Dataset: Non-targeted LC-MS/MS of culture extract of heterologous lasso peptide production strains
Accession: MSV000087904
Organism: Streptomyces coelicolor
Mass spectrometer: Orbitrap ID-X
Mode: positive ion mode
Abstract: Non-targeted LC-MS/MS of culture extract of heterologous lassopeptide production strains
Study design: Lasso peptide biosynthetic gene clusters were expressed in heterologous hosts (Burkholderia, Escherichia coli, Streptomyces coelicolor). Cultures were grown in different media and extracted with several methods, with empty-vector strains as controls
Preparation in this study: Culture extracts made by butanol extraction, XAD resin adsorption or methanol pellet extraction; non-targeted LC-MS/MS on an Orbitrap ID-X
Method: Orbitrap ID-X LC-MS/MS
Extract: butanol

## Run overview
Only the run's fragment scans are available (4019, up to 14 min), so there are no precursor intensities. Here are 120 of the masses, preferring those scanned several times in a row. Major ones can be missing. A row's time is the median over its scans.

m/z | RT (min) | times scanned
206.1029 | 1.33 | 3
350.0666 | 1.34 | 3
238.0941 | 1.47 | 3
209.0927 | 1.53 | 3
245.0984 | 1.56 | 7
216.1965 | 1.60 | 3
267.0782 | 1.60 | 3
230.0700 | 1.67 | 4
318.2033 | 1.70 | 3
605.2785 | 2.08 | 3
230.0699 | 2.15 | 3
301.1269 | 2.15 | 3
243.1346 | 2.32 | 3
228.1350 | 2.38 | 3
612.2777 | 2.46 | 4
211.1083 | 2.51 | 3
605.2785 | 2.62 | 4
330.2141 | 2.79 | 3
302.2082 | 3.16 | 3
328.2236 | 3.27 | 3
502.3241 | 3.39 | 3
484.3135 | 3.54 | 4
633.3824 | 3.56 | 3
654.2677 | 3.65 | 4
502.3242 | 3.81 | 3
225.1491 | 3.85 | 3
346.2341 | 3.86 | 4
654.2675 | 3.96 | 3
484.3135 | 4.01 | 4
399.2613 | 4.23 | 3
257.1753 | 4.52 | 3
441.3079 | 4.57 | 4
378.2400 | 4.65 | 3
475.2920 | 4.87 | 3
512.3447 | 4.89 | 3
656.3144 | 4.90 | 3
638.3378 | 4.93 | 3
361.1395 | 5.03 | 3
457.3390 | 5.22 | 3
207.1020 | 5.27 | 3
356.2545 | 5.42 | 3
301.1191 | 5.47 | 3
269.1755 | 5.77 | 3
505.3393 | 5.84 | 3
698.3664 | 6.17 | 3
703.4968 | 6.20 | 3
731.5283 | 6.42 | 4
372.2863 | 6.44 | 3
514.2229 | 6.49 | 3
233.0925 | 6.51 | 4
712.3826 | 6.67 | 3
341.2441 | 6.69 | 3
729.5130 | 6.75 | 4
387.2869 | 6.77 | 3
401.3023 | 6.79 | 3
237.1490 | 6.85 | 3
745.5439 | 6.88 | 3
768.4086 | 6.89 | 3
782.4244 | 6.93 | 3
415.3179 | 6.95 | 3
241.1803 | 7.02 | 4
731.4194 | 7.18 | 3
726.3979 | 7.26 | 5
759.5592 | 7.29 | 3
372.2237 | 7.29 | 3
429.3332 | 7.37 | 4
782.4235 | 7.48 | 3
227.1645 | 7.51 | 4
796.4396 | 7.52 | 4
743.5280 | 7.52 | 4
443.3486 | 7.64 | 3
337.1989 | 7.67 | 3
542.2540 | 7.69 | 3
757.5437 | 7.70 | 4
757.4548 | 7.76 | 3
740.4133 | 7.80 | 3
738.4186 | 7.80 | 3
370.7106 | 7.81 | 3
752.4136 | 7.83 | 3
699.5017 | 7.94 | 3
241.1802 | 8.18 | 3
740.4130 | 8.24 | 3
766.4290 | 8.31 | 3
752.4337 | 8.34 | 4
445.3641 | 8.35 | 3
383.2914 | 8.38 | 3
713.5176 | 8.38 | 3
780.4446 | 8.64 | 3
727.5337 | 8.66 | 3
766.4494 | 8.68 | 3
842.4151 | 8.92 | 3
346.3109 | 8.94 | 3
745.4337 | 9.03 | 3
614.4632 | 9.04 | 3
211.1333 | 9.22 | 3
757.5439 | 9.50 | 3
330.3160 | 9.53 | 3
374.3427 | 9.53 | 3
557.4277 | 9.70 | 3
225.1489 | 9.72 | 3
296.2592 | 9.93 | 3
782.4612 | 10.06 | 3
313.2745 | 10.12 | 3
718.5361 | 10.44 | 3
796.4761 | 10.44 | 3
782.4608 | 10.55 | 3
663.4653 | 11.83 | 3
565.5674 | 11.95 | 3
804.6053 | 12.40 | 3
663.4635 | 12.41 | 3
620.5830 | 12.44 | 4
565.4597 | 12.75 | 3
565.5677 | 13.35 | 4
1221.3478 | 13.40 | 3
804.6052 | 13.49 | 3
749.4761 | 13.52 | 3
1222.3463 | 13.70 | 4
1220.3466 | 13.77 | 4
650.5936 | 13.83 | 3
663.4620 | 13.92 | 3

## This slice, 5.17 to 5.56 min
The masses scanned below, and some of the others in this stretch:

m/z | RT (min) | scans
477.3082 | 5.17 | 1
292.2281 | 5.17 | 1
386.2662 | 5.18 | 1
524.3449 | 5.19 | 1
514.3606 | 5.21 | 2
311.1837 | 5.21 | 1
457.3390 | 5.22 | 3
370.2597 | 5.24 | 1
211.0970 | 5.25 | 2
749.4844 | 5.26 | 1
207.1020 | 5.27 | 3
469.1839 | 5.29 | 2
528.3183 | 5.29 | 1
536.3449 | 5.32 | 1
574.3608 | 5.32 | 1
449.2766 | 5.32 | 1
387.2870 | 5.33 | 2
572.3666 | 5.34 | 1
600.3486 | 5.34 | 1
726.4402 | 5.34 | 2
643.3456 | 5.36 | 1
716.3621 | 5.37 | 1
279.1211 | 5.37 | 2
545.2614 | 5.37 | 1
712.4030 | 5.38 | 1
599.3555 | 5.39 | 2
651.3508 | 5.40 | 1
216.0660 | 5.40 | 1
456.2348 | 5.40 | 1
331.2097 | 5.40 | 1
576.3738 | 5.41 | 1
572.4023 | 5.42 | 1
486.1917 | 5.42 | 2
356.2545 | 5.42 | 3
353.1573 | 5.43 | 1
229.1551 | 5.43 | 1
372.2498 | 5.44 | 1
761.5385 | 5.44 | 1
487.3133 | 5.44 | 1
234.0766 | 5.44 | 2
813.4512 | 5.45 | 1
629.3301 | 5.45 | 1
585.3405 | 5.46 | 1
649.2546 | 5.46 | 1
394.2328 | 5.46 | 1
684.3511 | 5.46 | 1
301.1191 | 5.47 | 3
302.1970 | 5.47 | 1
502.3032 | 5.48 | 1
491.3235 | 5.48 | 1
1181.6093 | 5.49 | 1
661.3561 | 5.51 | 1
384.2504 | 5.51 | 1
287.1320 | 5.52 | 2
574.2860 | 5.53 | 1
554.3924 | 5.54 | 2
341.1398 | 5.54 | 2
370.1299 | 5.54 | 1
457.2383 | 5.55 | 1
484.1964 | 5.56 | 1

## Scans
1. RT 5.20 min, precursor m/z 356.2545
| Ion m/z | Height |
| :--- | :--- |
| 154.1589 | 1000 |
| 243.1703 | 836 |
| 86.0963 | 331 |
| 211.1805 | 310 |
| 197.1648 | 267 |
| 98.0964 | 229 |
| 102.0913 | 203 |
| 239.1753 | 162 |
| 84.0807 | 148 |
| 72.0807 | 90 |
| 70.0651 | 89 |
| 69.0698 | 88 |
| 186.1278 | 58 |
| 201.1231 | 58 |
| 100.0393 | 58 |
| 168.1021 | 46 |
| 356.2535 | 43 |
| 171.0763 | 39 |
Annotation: C18H34N3O4+; most likely C18H33N3O4 as [M+H]+. No structure assigned. Class: Carboxylic acids and derivatives.
Peak assignments:
  69.0698: C5H9+
  70.0651: C4H8N+
  72.0807: C4H10N+
  84.0807: C5H10N+
  86.0963: C5H12N+
  98.0964: C6H12N+
  100.0393: C4H6NO2+
  102.0913: C5H12NO+
  154.1589: C10H20N+
  168.1021: C9H14NO2+
  186.1278: C13H16N+
  197.1648: C11H21N2O+
  201.1231: C9H17N2O3+
  211.1805: C12H23N2O+
  239.1753: C13H23N2O2+
  243.1703: C12H23N2O3+
  356.2535: C18H34N3O4+ precursor

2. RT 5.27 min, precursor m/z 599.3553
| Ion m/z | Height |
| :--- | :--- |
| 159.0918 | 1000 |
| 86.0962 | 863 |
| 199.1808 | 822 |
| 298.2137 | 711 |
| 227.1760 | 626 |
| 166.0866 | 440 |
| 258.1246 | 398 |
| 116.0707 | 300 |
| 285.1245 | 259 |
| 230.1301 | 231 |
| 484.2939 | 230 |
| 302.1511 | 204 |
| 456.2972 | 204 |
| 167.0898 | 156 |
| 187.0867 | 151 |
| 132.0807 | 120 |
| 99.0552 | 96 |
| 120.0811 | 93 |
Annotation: Tentative composition C31H47N6O6+.
Peak assignments:
  86.0962: C5H12N+
  99.0552: C4H7N2O+
  116.0707: C5H10NO2+
  120.0811: C8H10N+
  132.0807: C9H10N+
  159.0918: C10H11N2+
  166.0866: C9H12NO2+
  187.0867: C11H11N2O+
  199.1808: C11H23N2O+
  227.1760: C12H23N2O2+
  230.1301: C15H18O2+•
  258.1246: C14H16N3O2+
  285.1245: C16H17N2O3+
  456.2972: C25H38N5O3+

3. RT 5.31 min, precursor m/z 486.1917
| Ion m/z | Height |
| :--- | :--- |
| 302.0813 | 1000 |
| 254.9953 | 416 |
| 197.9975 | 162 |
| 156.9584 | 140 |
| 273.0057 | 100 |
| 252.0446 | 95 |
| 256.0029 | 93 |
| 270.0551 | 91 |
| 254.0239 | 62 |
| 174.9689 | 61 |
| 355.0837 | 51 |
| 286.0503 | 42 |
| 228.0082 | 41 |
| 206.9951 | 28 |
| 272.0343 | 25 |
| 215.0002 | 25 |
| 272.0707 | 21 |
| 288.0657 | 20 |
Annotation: Tentative formulas, best first: C21H32N3O8S+ 0.33. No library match.

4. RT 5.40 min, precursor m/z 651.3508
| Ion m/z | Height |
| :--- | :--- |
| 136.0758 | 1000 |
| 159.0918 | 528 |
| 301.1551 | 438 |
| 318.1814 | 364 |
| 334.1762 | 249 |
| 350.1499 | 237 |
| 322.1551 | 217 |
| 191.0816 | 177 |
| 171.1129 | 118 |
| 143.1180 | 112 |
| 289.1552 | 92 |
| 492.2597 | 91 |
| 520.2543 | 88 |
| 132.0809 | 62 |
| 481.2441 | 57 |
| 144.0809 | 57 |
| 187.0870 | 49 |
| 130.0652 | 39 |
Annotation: C34H47N6O7+; most likely C34H46N6O7 as [M+H]+. No structure assigned. Class: Polypeptides.
Peak assignments:
  132.0809: C9H10N+
  136.0758: C8H10NO+
  143.1180: C7H15N2O+
  144.0809: C10H10N+
  159.0918: C10H11N2+
  171.1129: C8H15N2O2+
  187.0870: C11H11N2O+
  191.0816: C10H11N2O2+
  289.1552: C16H21N2O3+
  301.1551: C17H21N2O3+
  318.1814: C17H24N3O3+
  322.1551: C19H20N3O2+
  334.1762: C17H24N3O4+
  350.1499: C20H20N3O3+
  481.2441: C26H33N4O5+
  492.2597: C27H34N5O4+
  520.2543: C28H34N5O5+

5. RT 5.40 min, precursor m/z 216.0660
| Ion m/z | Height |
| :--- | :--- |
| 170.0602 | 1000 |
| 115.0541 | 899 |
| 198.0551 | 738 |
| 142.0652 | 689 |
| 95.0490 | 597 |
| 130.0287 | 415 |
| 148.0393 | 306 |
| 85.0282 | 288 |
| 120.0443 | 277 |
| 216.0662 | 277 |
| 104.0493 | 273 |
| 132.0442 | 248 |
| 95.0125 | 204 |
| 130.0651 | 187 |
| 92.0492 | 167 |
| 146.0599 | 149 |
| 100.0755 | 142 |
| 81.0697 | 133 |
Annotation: Ion formula C12H10NO3+; adduct and structure open.
Peak assignments:
  85.0282: C4H5O2+
  92.0492: C6H6N+
  95.0125: C5H3O2+
  95.0490: C6H7O+
  104.0493: C7H6N+
  115.0541: C9H7+
  120.0443: C7H6NO+
  130.0651: C9H8N+
  132.0442: C8H6NO+
  142.0652: C10H8N+
  146.0599: C9H8NO+
  148.0393: C8H6NO2+
  170.0602: C11H8NO+
  198.0551: C12H8NO2+
  216.0662: C12H10NO3+ precursor

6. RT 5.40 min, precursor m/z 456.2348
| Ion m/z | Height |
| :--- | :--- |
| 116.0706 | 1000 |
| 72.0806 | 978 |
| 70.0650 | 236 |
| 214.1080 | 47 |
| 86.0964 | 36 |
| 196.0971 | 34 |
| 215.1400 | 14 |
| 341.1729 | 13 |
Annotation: Tentative formulas, best first: C21H34N3O8+ 0.64; C19H39NO9P+ 0.11. If right, neutral C21H33N3O8, [M+H]+. Under C21H34N3O8+: assigned ions: 214.1080 C10H16NO4+, 116.0706 C5H10NO2+, 72.0806 C4H10N+, 70.0650 C4H8N+. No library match.

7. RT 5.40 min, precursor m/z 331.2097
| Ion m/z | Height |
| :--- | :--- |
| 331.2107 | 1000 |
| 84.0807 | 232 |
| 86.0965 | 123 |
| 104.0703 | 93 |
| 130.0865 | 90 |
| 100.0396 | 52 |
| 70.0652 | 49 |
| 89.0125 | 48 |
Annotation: Low-mass fragments fit 130.0865 C6H12NO2+, 104.0703 C4H10NO2+, 100.0396 C4H6NO2+, 86.0965 C5H12N+, 84.0807 C5H10N+, 70.0652 C4H8N+. Possible markers: 86.0965 (leucine or isoleucine immonium), 84.0807 (lysine or pipecolate immonium), 70.0652 (proline immonium). No confident formula. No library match.

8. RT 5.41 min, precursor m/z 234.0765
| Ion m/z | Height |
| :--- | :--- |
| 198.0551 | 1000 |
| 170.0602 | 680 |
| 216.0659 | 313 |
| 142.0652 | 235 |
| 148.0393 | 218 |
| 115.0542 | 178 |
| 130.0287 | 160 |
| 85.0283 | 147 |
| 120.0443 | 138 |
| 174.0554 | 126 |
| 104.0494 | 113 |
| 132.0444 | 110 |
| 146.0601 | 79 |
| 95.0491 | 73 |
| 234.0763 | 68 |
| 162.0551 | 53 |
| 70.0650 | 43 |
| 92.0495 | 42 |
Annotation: Ion formula C12H12NO4+; adduct and structure open.
Peak assignments:
  70.0650: C4H8N+
  85.0283: C4H5O2+
  92.0495: C6H6N+
  95.0491: C6H7O+
  104.0494: C7H6N+
  115.0542: C9H7+
  120.0443: C7H6NO+
  132.0444: C8H6NO+
  142.0652: C10H8N+
  146.0601: C9H8NO+
  148.0393: C8H6NO2+
  162.0551: C9H8NO2+
  170.0602: C11H8NO+
  174.0554: C10H8NO2+
  198.0551: C12H8NO2+
  216.0659: C12H10NO3+
  234.0763: C12H12NO4+ precursor

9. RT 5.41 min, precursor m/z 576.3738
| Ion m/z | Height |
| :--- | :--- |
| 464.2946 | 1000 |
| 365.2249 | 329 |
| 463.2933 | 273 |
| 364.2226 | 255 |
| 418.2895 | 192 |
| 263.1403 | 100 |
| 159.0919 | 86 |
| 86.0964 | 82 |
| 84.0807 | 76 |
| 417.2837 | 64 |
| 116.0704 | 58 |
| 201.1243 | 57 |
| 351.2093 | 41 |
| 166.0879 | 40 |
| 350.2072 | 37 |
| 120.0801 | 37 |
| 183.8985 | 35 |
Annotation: Ion formula C28H51N5NaO6+; adduct and structure open. This ion alone may not settle the call.

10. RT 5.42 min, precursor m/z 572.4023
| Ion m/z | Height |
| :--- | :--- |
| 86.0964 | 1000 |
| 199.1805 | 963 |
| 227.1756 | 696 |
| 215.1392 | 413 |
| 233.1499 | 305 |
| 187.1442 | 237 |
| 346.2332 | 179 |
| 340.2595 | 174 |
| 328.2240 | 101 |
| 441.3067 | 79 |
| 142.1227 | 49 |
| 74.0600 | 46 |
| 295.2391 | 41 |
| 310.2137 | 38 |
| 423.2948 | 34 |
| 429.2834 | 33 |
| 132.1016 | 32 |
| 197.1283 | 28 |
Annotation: C28H54N5O7+; most likely C28H53N5O7 as [M+H]+. No structure assigned. Class: Carboxylic acids and derivatives.
Peak assignments:
  74.0600: C3H8NO+
  86.0964: C5H12N+
  142.1227: C8H16NO+
  187.1442: C9H19N2O2+
  199.1805: C11H23N2O+
  215.1392: C10H19N2O3+
  227.1756: C12H23N2O2+
  233.1499: C10H21N2O4+
  295.2391: C17H31N2O2+
  328.2240: C16H30N3O4+
  340.2595: C18H34N3O3+
  346.2332: C16H32N3O5+
  441.3067: C22H41N4O5+

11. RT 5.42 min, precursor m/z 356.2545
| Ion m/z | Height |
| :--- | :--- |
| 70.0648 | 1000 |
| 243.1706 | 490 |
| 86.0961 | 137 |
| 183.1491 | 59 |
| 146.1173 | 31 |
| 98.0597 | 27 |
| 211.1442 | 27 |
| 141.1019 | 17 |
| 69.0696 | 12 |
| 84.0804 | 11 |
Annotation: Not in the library, but it fragments like diprotin A (CCC(C)C(N)C(=O)N1CCCC1C(=O)NC(C(=O)O)C(C)CC) offset by +14.0157 = +CH2. Ion C18H34N3O4+, neutral C18H33N3O4. Most simply one more CH2 (methylated form or homolog), position undetermined.
Peak assignments:
  69.0696: C5H9+
  70.0648: C4H8N+
  84.0804: C5H10N+
  86.0961: C5H12N+
  98.0597: C5H8NO+
  146.1173: C7H16NO2+
  183.1491: C10H19N2O+
  211.1442: C11H19N2O2+
  243.1706: C12H23N2O3+

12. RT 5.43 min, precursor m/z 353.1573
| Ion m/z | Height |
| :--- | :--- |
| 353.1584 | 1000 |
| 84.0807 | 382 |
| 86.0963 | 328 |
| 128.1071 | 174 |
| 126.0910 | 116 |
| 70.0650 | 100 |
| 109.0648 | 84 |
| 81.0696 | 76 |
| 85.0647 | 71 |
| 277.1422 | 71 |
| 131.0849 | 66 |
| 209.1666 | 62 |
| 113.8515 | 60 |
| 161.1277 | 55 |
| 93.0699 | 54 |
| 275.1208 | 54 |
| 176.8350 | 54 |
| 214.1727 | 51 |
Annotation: Low-mass fragments fit 128.1071 C7H14NO+, 109.0648 C7H9O+, 93.0699 C7H9+, 86.0963 C5H12N+, 85.0647 C5H9O+, 84.0807 C5H10N+, 81.0696 C6H9+, 70.0650 C4H8N+. Possible markers: 86.0963 (leucine or isoleucine immonium), 84.0807 (lysine or pipecolate immonium), 70.0650 (proline immonium). No confident formula. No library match.

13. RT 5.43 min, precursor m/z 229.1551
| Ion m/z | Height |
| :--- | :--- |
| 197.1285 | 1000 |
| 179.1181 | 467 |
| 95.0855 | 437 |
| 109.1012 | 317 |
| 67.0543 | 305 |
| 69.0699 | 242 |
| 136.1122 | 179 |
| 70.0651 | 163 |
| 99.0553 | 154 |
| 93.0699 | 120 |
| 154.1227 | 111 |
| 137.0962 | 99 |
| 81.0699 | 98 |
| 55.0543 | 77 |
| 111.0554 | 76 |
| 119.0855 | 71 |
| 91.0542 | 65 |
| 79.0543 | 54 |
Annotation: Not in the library, but it fragments like Dethiobiotin (CC1N=C(O)NC1CCCCCC(=O)O) offset by +14.0157 = +CH2. Likely C11H20N2O3, observed as [M+H]+. Reads as one more CH2 (methylated form or homolog).
Peak assignments:
  55.0543: C4H7+
  67.0543: C5H7+
  69.0699: C5H9+
  70.0651: C4H8N+
  79.0543: C6H7+
  81.0699: C6H9+
  91.0542: C7H7+
  93.0699: C7H9+
  95.0855: C7H11+
  99.0553: C4H7N2O+
  109.1012: C8H13+
  111.0554: C5H7N2O+
  119.0855: C9H11+
  136.1122: C9H14N+
  137.0962: C9H13O+
  154.1227: C9H16NO+
  179.1181: C10H15N2O+
  197.1285: C10H17N2O2+

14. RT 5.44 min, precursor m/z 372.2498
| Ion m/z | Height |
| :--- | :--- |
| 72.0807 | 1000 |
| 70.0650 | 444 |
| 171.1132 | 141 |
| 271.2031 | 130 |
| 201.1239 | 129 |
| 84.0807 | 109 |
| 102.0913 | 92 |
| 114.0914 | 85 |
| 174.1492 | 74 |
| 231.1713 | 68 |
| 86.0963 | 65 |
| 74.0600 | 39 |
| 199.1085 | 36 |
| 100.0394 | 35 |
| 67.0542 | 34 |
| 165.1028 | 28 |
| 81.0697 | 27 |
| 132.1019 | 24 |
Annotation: Tentative composition C18H34N3O5+.
Peak assignments:
  70.0650: C4H8N+
  72.0807: C4H10N+
  84.0807: C5H10N+
  86.0963: C5H12N+
  102.0913: C5H12NO+
  114.0914: C6H12NO+
  171.1132: C8H15N2O2+
  174.1492: C9H20NO2+
  201.1239: C9H17N2O3+
  231.1713: C11H23N2O3+

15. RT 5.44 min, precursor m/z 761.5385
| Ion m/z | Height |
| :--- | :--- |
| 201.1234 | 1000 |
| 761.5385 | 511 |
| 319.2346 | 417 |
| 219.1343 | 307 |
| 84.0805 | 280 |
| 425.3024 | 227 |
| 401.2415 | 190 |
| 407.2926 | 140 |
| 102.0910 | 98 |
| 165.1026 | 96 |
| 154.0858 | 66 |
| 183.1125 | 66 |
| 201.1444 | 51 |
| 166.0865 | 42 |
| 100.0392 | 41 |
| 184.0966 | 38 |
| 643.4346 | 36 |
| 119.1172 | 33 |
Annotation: Low-mass fragments fit 165.1026 C9H13N2O+, 84.0805 C5H10N+. Possible markers: 84.0805 (lysine or pipecolate immonium). No confident formula. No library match.

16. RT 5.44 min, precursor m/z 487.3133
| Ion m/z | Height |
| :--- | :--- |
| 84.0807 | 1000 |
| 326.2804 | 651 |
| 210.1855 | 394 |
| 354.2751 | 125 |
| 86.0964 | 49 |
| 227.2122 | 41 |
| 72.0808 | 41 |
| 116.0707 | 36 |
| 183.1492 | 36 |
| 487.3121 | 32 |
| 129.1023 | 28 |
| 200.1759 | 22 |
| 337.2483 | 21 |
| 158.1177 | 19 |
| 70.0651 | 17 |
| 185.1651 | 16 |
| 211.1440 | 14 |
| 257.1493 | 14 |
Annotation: Low-mass fragments fit 84.0807 C5H10N+. Possible markers: 84.0807 (lysine or pipecolate immonium). Tentative formulas, best first: C23H43N4O7+ 0.16. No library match.

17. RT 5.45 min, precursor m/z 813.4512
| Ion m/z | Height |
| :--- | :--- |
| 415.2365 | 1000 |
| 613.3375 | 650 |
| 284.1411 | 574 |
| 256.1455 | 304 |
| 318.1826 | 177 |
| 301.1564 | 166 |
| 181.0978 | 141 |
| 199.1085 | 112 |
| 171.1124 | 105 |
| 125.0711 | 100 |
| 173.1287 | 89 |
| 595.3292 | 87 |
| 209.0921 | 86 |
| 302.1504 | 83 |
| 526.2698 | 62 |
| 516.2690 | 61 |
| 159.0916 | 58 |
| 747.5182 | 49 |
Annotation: Low-mass fragments fit 173.1287 C8H17N2O2+, 159.0916 C10H11N2+, 125.0711 C6H9N2O+. No confident formula. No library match.

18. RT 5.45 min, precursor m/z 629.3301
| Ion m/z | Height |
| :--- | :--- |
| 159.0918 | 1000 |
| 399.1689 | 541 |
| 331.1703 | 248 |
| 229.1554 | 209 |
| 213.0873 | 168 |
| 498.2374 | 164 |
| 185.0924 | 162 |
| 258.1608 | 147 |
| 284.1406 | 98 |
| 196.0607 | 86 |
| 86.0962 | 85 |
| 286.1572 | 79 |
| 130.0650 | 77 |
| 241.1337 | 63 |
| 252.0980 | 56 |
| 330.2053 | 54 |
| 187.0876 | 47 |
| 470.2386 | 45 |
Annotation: Tentative composition C31H45N6O8+.
Peak assignments:
  86.0962: C5H12N+
  130.0650: C9H8N+
  159.0918: C10H11N2+
  185.0924: C8H13N2O3+
  187.0876: C11H11N2O+
  196.0607: C9H10NO4+
  213.0873: C9H13N2O4+
  229.1554: C11H21N2O3+
  241.1337: C15H17N2O+
  252.0980: C11H14N3O4+
  258.1608: C15H20N3O+
  331.1703: C23H23O2+
  399.1689: C22H25NO6+•
  470.2386: C24H32N5O5+

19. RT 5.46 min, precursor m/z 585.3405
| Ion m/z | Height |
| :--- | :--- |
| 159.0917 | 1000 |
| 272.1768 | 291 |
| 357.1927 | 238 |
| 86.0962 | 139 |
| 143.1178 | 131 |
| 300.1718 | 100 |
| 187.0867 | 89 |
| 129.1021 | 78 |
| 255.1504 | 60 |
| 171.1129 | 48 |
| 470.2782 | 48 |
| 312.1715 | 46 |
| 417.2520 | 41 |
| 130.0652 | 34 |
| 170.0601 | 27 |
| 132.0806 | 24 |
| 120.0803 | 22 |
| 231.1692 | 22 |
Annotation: C30H45N6O6+; most likely C30H44N6O6 as [M+H]+. No structure assigned.
Peak assignments:
  86.0962: C5H12N+
  129.1021: C6H13N2O+
  143.1178: C7H15N2O+
  159.0917: C10H11N2+
  171.1129: C8H15N2O2+
  187.0867: C11H11N2O+
  255.1504: C16H19N2O+
  272.1768: C16H22N3O+
  300.1718: C17H22N3O2+
  312.1715: C18H22N3O2+
  357.1927: C19H25N4O3+

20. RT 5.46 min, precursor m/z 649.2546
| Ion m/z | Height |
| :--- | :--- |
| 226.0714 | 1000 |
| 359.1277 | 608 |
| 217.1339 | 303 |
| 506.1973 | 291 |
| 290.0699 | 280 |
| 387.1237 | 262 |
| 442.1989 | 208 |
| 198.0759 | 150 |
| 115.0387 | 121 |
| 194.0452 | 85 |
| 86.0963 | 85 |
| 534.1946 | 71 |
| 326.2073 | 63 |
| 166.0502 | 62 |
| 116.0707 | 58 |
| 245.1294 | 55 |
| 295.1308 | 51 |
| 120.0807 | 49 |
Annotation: Low-mass fragments fit 116.0707 C5H10NO2+, 115.0387 C5H7O3+, 86.0963 C5H12N+. No confident formula. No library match.

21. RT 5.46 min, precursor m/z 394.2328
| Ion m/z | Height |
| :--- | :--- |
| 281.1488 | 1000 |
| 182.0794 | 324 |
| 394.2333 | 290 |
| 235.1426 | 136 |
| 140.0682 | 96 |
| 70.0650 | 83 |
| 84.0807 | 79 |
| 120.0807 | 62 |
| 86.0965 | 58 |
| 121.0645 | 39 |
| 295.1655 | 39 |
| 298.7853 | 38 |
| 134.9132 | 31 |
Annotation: C18H33N3NaO5+; most likely C18H33N3O5 as [M+Na]+. No structure assigned.
Peak assignments:
  70.0650: C4H8N+
  84.0807: C5H10N+
  86.0965: C5H12N+
  120.0807: C8H10N+
  140.0682: C5H11NNaO2+
  182.0794: C7H13NNaO3+
  235.1426: C11H20N2NaO2+
  281.1488: C14H21N2O4+
  394.2333: C18H33N3NaO5+ precursor

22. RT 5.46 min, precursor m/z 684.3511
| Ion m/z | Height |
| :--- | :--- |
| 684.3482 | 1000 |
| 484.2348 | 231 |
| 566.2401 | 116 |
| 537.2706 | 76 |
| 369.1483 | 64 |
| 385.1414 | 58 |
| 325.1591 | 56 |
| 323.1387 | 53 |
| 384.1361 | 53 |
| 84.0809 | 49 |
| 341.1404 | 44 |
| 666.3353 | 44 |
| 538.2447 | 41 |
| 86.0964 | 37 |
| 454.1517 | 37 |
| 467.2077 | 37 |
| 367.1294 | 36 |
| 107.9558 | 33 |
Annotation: Low-mass fragments fit 86.0964 C5H12N+, 84.0809 C5H10N+. Possible markers: 86.0964 (leucine or isoleucine immonium), 84.0809 (lysine or pipecolate immonium). No confident formula. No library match.

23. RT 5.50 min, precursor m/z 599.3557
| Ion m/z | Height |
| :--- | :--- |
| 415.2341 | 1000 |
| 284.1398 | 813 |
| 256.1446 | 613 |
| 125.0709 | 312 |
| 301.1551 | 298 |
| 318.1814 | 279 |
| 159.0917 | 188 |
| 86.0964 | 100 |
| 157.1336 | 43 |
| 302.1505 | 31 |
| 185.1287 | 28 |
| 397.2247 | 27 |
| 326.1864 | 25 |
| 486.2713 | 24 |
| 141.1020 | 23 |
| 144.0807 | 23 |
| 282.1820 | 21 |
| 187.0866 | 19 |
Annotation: C31H47N6O6+; most likely C31H46N6O6 as [M+H]+. No structure assigned. Class: Polypeptides.
Peak assignments:
  86.0964: C5H12N+
  125.0709: C6H9N2O+
  157.1336: C8H17N2O+
  159.0917: C10H11N2+
  256.1446: C15H18N3O+
  284.1398: C16H18N3O2+
  301.1551: C17H21N2O3+
  318.1814: C17H24N3O3+
  415.2341: C22H31N4O4+

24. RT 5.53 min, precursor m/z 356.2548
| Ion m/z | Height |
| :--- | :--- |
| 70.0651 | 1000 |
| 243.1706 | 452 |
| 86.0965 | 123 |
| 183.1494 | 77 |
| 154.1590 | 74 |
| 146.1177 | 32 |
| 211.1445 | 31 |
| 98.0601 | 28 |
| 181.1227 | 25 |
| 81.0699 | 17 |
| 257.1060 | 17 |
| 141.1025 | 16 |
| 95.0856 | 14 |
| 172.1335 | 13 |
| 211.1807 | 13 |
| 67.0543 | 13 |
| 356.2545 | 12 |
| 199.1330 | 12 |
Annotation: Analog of diprotin A (CCC(C)C(N)C(=O)N1CCCC1C(=O)NC(C(=O)O)C(C)CC); mass difference +14.0157, +CH2. Likely C18H33N3O4, observed as [M+H]+. Likely change: one more CH2 (methylated form or homolog).
Peak assignments:
  70.0651: C4H8N+
  86.0965: C5H12N+
  98.0601: C5H8NO+
  146.1177: C7H16NO2+
  183.1494: C10H19N2O+
  211.1445: C11H19N2O2+
  243.1706: C12H23N2O3+
  356.2545: C18H34N3O4+ precursor

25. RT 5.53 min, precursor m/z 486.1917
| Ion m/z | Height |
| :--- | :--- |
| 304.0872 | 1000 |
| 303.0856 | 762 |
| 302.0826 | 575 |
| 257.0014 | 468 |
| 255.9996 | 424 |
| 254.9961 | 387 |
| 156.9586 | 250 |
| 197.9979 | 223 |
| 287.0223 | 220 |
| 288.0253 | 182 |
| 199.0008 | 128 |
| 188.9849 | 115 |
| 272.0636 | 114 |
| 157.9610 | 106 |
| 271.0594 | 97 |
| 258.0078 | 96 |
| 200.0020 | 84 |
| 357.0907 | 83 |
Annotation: Tentative formulas, best first: C21H32N3O8S+ 0.14. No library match.

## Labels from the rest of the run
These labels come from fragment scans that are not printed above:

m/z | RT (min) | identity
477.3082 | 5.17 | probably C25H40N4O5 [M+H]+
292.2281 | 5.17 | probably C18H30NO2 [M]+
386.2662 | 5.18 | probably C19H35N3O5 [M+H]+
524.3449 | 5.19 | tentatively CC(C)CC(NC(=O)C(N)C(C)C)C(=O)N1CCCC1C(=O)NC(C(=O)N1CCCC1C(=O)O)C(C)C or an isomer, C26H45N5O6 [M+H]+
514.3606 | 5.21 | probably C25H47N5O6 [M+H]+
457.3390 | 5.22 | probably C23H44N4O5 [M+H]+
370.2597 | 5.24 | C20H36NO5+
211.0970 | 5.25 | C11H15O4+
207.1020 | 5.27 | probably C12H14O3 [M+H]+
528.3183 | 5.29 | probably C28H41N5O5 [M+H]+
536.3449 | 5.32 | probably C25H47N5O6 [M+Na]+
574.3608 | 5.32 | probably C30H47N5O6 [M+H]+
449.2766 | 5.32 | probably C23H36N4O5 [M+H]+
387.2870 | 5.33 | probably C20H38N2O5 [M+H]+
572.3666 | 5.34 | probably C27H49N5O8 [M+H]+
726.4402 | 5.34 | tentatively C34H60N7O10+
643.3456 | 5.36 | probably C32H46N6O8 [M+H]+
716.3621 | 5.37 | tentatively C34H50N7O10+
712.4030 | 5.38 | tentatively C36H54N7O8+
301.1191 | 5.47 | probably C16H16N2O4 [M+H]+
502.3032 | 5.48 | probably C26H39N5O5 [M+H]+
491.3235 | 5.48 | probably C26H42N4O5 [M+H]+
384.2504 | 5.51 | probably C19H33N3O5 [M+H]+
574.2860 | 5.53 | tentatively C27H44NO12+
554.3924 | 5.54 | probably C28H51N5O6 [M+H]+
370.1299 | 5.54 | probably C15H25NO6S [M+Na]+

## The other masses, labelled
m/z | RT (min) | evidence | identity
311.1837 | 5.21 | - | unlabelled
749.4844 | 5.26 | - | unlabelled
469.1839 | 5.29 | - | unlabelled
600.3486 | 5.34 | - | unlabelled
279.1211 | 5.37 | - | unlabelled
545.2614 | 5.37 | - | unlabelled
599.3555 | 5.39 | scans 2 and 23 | probably C31H46N6O6 [M+H]+
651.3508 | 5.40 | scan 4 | probably C34H46N6O7 [M+H]+
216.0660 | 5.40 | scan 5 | C12H10NO3+
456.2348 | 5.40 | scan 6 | unlabelled
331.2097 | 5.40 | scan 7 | unlabelled
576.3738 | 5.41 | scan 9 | probably C28H51N5NaO6+
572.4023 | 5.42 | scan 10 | probably C28H53N5O7 [M+H]+
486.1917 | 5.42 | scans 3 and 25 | unlabelled
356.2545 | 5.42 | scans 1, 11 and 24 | probably C18H33N3O4 [M+H]+
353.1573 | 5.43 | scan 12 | unlabelled
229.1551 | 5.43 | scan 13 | probably C11H20N2O3 [M+H]+
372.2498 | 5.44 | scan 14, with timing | probably [M+H]+ of the molecule that gives 394.2328 (C18H33N3O5)
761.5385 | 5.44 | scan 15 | unlabelled
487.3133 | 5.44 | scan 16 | unlabelled
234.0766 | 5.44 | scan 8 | C12H12NO4+
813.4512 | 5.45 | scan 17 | unlabelled
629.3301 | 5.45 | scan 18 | tentatively C31H45N6O8+
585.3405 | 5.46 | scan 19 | probably C30H44N6O6 [M+H]+
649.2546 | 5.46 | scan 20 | unlabelled
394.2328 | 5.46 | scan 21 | probably C18H33N3O5 [M+Na]+
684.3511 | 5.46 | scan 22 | unlabelled
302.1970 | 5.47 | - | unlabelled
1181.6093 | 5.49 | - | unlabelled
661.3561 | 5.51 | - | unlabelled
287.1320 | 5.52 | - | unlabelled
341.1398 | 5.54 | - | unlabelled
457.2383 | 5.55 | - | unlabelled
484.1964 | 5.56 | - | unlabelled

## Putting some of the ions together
- At 5.46 min, 2 masses probably come from one molecule, C18H33N3O5: 394.2328 [M+Na]+ and 372.2498 [M+H]+.